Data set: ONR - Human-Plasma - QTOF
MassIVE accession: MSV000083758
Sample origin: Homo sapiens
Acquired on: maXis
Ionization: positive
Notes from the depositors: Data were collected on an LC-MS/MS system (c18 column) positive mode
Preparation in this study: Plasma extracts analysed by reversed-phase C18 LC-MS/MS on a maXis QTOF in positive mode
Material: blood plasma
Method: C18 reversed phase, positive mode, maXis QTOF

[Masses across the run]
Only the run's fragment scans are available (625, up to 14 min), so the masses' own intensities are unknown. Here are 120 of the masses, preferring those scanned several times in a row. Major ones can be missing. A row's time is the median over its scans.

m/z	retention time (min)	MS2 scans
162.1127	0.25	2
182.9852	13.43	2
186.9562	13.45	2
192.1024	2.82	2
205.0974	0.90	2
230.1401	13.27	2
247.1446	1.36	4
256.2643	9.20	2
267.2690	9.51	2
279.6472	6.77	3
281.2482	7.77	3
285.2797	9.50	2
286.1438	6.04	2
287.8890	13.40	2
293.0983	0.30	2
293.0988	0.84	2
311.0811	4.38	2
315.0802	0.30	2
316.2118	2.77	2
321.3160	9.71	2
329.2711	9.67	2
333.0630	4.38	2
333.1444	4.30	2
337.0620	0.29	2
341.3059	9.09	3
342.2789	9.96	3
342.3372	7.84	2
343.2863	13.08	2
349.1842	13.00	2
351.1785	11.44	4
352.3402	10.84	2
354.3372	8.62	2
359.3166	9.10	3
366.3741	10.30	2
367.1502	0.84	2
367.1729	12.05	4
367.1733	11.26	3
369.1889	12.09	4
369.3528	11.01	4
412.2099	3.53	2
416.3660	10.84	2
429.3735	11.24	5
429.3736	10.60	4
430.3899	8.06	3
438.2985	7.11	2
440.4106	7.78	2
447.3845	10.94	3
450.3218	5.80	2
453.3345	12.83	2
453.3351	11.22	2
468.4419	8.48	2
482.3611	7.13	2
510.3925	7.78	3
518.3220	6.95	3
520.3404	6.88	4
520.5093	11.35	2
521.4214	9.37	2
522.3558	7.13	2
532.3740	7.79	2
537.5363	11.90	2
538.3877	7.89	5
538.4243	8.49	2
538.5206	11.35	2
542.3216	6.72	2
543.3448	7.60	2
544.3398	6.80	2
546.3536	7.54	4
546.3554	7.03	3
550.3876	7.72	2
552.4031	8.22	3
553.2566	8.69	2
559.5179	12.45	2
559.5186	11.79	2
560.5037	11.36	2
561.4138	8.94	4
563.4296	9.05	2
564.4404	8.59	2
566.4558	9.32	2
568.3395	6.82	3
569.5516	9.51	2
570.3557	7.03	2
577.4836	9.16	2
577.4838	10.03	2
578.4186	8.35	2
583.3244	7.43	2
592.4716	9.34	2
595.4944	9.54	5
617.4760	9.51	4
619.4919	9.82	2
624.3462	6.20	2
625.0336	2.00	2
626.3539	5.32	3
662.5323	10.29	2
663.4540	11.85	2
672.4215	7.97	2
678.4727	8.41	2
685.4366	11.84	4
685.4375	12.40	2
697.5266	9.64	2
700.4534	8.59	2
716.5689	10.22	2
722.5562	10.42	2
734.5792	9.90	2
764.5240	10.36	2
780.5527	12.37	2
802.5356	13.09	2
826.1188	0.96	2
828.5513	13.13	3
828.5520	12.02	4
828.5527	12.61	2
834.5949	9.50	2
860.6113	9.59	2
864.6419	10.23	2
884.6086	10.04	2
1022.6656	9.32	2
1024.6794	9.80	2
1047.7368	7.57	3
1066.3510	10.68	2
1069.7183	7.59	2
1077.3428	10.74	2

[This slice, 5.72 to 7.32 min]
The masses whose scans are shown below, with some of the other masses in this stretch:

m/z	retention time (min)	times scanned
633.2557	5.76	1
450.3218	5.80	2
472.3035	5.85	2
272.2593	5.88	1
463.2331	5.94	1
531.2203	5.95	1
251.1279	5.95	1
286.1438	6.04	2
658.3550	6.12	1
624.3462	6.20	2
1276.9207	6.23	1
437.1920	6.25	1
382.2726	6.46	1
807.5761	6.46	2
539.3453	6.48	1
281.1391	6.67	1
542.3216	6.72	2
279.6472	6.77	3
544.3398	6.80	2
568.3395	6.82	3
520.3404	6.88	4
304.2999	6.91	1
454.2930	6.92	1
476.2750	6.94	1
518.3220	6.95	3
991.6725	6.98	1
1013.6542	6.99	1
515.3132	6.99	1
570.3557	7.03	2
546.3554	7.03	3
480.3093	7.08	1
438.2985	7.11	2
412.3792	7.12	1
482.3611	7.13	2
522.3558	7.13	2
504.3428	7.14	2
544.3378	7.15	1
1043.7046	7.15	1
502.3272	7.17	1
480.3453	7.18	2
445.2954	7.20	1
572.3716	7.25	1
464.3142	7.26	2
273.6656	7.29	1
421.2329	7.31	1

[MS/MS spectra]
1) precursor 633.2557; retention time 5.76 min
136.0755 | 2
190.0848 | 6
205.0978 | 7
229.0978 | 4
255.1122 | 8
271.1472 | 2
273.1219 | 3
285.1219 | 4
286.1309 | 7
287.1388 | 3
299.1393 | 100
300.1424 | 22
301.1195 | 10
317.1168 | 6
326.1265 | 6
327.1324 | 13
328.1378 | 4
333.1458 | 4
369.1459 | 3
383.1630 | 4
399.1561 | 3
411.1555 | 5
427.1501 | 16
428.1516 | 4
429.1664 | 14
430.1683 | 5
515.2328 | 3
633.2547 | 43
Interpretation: Ion formula probably C33H37N4O9+.
Peak assignments: 205.0978 C11H13N2O2+; 229.0978 C13H13N2O2+; 299.1393 C17H19N2O3+; 301.1195 C16H17N2O4+; 327.1324 C15H21NO7+•; 411.1555 C22H23N2O6+; 427.1501 C22H23N2O7+; 429.1664 C22H25N2O7+; 633.2547 C33H37N4O9+ precursor

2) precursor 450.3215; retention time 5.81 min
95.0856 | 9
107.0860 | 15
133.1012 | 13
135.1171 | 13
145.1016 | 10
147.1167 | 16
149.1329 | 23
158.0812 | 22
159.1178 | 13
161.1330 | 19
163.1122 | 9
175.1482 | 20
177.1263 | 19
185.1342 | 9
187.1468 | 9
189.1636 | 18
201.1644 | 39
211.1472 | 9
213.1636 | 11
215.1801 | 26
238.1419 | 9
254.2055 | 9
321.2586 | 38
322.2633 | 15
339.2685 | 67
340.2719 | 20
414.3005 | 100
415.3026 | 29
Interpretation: [M+H]+ of C26H43NO5, probably Glycoursodeoxycholic acid, CC(CCC(=O)NCC(=O)O)C1CCC2C3C(O)CC4CC(O)CCC4(C)C3CCC12C. Likely class: Steroids and steroid derivatives.
Ranked candidates for C26H43NO5 [M+H]+: 84% Glycoursodeoxycholic acid, CC(CCC(=O)NCC(=O)O)C1CCC2C3C(O)CC4CC(O)CCC4(C)C3CCC12C; 3% glycodeoxycholic acid, CC(CCC(=O)NCC(=O)O)C1CCC2C3CCC4CC(O)CCC4(C)C3CC(O)C12C; 13% something else
Peak assignments: 95.0856 C7H11+; 107.0860 C8H11+; 133.1012 C10H13+; 135.1171 C10H15+; 145.1016 C11H13+; 147.1167 C11H15+; 149.1329 C11H17+; 158.0812 C7H12NO3+ (piece *C(C)CCC(=O)NCC(=O)O); 159.1178 C12H15+; 161.1330 C12H17+; 163.1122 C11H15O+; 175.1482 C13H19+; 189.1636 C14H21+; 201.1644 C15H21+; 213.1636 C16H21+; 215.1801 C16H23+; 321.2586 C24H33+; 339.2685 C24H35O+; 414.3005 C26H40NO3+ loss of 2 H2O

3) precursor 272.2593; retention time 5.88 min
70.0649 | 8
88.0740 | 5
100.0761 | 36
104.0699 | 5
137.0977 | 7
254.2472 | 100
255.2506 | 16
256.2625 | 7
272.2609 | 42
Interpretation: Ion formula probably C16H34NO2+. This scan alone may not settle the call.

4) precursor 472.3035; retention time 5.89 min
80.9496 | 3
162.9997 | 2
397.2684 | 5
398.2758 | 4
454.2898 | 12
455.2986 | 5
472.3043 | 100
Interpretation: Elutes with scan 2, and the two masses fit one molecule, C26H43NO5, as [M+H]+ there and [M+Na]+ here. The ion is then C26H43NNaO5+.

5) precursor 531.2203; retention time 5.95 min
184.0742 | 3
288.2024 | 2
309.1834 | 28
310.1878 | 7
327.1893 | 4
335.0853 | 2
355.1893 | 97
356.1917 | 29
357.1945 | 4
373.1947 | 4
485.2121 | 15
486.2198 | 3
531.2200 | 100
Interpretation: Ion formula probably C26H36NaO10+. This ion alone may not settle the call.
Peak assignments: 309.1834 C19H26NaO2+; 355.1893 C20H28NaO4+ loss of C6H8O6; 531.2200 C26H36NaO10+ precursor

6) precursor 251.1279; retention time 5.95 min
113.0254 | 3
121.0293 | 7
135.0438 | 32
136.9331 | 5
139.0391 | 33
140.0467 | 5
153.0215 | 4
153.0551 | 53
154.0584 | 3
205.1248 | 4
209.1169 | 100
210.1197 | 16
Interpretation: Ion C14H19O4+, likely [M+H]+ of C14H18O4; structure open.
Peak assignments: 121.0293 C7H5O2+ loss of C7H14O2; 135.0438 C8H7O2+ loss of C6H12O2; 139.0391 C7H7O3+ loss of C7H12O; 153.0551 C8H9O3+ loss of C6H10O

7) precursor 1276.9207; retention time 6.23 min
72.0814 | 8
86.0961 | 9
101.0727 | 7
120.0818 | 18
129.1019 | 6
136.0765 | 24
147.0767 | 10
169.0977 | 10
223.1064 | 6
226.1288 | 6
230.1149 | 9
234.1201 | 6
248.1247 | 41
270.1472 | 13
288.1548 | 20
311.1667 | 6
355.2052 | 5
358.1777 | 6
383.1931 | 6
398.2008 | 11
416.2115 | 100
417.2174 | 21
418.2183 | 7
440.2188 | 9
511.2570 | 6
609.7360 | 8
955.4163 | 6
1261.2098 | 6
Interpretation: Small ions: 169.0977 C8H13N2O2+, 147.0767 C5H11N2O3+, 136.0765 C8H10NO+, 72.0814 C4H10N+. No confident formula. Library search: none.

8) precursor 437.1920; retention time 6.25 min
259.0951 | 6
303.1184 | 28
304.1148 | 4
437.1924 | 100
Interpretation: Ion formula probably C24H30NaO6+. This scan alone may not settle the call.

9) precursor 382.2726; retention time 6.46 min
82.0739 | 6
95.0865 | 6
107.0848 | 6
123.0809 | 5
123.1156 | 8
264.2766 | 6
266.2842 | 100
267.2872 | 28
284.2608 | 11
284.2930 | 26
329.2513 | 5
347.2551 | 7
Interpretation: The ion is C18H41NO5P+.

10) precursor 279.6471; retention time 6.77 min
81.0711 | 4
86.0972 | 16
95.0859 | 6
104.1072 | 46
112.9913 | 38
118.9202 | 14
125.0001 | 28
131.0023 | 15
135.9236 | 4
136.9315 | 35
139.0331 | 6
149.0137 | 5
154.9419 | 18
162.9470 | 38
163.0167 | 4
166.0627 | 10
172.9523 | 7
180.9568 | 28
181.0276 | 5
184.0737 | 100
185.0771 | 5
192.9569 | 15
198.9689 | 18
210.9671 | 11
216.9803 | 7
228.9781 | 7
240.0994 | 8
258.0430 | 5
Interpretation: No confident formula. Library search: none.

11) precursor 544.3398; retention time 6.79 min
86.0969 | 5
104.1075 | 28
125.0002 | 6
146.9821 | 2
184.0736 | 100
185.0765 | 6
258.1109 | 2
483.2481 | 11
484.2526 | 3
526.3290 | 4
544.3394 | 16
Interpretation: Probably LPC 20:4, C28H50NO7P, as [M+H]+.
Peak assignments: 86.0969 C5H12N+; 104.1075 C5H14NO+; 125.0002 C2H6O4P+; 526.3290 C28H49NO6P+ loss of H2O; 544.3394 C28H51NO7P+ precursor

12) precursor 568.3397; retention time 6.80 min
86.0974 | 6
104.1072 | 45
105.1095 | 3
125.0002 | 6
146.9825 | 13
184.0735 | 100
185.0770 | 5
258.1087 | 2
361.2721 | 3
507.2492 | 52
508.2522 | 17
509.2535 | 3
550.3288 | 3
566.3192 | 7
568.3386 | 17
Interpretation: Probably LPC 22:6, C30H50NO7P, as [M+H]+. This scan alone may not settle the call.
Peak assignments: 86.0974 C5H12N+; 104.1072 C5H14NO+; 125.0002 C2H6O4P+; 568.3386 C30H51NO7P+ precursor

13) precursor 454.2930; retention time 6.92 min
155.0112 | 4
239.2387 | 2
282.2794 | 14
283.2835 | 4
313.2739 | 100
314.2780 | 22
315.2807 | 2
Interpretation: lysophosphatidylethanolamine; LPE 16:0; C21H44NO7P; [M+H]+.
Peak assignments: 155.0112 C3H8O5P+; 282.2794 C18H36NO+ loss of C3H9O6P; 313.2739 C19H37O3+ loss of C2H8NO4P

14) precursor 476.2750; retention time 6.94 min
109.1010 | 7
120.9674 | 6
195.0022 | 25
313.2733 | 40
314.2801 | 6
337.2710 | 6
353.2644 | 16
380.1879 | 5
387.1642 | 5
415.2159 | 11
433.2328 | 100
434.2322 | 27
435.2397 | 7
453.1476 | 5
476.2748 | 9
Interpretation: Elutes with scan 13, and the two masses fit one molecule, C21H44NO7P, as [M+H]+ there and [M+Na]+ here. So this ion is probably C21H44NNaO7P+.

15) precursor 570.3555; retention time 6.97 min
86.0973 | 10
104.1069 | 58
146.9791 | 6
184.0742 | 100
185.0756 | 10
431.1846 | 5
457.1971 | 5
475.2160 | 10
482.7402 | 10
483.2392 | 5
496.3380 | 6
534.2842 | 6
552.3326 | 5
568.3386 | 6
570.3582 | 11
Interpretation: Ion formula probably C30H53NO7P+.
Peak assignments: 86.0973 C5H12N+; 104.1069 C5H14NO+; 570.3582 C30H53NO7P+ precursor

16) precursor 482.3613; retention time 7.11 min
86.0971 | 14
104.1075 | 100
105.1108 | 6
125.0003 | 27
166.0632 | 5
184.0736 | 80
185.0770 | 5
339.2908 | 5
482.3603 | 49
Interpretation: Lipid LPC O-16:0 (C24H52NO6P, [M+H]+), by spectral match. (ether lysophosphatidylcholine).
Peak assignments: 86.0971 C5H12N+; 104.1075 C5H14NO+; 125.0003 C2H6O4P+; 166.0632 C5H13NO3P+; 482.3603 C24H53NO6P+ precursor

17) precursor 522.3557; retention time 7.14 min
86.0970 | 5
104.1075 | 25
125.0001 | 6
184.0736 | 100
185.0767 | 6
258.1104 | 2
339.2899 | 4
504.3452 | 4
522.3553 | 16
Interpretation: Level 3: LPC 18:1 | C26H52NO7P | [M+H]+. Double-bond position and branching are not determined.
Peak assignments: 86.0970 C5H12N+; 104.1075 C5H14NO+; 125.0001 C2H6O4P+; 504.3452 C26H51NO6P+ loss of H2O; 522.3553 C26H53NO7P+ precursor

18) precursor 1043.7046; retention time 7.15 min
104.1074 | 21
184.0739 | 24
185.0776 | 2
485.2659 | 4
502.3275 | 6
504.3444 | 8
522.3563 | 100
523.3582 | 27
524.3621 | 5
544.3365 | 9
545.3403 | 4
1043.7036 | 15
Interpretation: Elutes with scan 17, and the two masses fit one molecule, C26H52NO7P, as [M+H]+ there and [2M+H]+ here. So this ion is probably C52H105N2O14P2+.

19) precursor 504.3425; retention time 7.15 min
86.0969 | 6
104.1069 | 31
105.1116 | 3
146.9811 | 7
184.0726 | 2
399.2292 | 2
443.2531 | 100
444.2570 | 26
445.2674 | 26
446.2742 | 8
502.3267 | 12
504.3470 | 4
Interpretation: Elutes with scan 16, and together they fit one molecule, C24H52NO6P, as [M+H]+ there and [M+Na]+ here. The ion is then C24H52NNaO6P+.

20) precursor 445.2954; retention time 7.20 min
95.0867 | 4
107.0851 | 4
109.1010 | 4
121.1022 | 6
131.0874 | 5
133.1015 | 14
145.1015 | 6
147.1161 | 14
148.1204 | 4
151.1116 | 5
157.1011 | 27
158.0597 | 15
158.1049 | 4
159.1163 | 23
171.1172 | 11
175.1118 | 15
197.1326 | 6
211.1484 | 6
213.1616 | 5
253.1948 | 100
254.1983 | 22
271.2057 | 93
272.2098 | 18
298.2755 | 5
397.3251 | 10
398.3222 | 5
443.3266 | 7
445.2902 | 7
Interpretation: Ion C27H41O5+, likely [M+H]+ of C27H40O5; structure open.

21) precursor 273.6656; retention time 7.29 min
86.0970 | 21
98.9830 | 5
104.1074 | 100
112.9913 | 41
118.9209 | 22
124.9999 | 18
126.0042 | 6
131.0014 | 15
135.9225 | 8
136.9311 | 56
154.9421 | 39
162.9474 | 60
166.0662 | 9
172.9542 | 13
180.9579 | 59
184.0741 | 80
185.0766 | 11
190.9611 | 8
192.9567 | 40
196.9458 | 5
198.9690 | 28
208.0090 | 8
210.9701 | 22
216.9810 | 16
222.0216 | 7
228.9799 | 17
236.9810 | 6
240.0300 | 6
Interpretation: Likely inorganic or metal-containing ion.

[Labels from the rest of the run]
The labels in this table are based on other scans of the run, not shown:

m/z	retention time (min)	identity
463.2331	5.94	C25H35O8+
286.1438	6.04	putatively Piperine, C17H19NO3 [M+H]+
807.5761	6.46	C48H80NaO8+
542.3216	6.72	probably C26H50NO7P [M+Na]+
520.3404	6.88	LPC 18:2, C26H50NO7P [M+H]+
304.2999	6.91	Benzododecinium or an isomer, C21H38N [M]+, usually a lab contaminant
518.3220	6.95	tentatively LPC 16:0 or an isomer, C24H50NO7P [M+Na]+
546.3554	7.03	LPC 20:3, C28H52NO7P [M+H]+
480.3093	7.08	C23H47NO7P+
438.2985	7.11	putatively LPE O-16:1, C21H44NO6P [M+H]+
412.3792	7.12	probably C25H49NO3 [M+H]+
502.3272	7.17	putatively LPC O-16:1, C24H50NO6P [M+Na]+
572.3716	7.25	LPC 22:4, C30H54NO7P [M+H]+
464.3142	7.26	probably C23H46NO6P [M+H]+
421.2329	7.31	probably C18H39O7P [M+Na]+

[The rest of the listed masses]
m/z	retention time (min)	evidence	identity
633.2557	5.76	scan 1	tentatively C33H37N4O9+
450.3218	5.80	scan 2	likely Glycoursodeoxycholic acid, C26H43NO5 [M+H]+
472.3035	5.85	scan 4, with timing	probably [M+Na]+ of the molecule that gives 450.3218 (likely Glycoursodeoxycholic acid)
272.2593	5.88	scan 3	tentatively C16H34NO2+
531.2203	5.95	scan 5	tentatively C26H36NaO10+
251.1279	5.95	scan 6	probably C14H18O4 [M+H]+
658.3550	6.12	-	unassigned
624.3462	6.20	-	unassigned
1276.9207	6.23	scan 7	unassigned
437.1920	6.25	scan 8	tentatively C24H30NaO6+
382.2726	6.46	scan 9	probably C18H41NO5P+
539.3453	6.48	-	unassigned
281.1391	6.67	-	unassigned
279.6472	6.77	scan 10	unassigned
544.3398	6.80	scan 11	likely LPC 20:4, C28H50NO7P [M+H]+
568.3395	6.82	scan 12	likely LPC 22:6, C30H50NO7P [M+H]+
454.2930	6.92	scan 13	LPE 16:0, C21H44NO7P [M+H]+
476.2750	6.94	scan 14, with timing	probably [M+Na]+ of the molecule that gives 454.2930 (LPE 16:0)
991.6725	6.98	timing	probably [2M+H]+ of the molecule that gives 518.3220 (tentatively LPC 16:0 or an isomer)
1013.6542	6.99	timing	probably [2M+Na]+ of the molecule that gives 518.3220 (tentatively LPC 16:0 or an isomer)
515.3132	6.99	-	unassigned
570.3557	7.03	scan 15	tentatively C30H53NO7P+
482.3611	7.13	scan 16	putatively LPC O-16:0, C24H52NO6P [M+H]+
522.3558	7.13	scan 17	LPC 18:1, C26H52NO7P [M+H]+
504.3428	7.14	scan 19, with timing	probably [M+Na]+ of the molecule that gives 482.3611 (putatively LPC O-16:0)
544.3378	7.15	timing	probably [M+Na]+ of the molecule that gives 522.3558 (LPC 18:1)
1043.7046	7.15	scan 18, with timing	probably [2M+H]+ of the molecule that gives 522.3558 (LPC 18:1)
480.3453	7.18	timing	probably [M+H]+ of the molecule that gives 502.3272 (putatively LPC O-16:1)
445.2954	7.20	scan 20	probably C27H40O5 [M+H]+
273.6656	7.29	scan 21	probably an inorganic or metal-containing ion

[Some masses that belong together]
- At 5.80 min, 2 masses probably come from one molecule, likely Glycoursodeoxycholic acid (C26H43NO5): 450.3218 [M+H]+ and 472.3035 [M+Na]+.
- At 6.92 min, 2 masses probably come from one molecule, LPE 16:0 (C21H44NO7P): 454.2930 [M+H]+ and 476.2750 [M+Na]+.
- At 6.95 min, 3 masses probably come from one molecule, tentatively LPC 16:0 or an isomer (C24H50NO7P): 518.3220 [M+Na]+, 991.6725 [2M+H]+ and 1013.6542 [2M+Na]+.
- At 7.13 min, 2 masses probably come from one molecule, putatively LPC O-16:0 (C24H52NO6P): 482.3611 [M+H]+ and 504.3428 [M+Na]+.
- At 7.13 min, 3 masses probably come from one molecule, LPC 18:1 (C26H52NO7P): 522.3558 [M+H]+, 544.3378 [M+Na]+ and 1043.7046 [2M+H]+.
- At 7.17 min, 2 masses probably come from one molecule, putatively LPC O-16:1 (C24H50NO6P): 502.3272 [M+Na]+ and 480.3453 [M+H]+.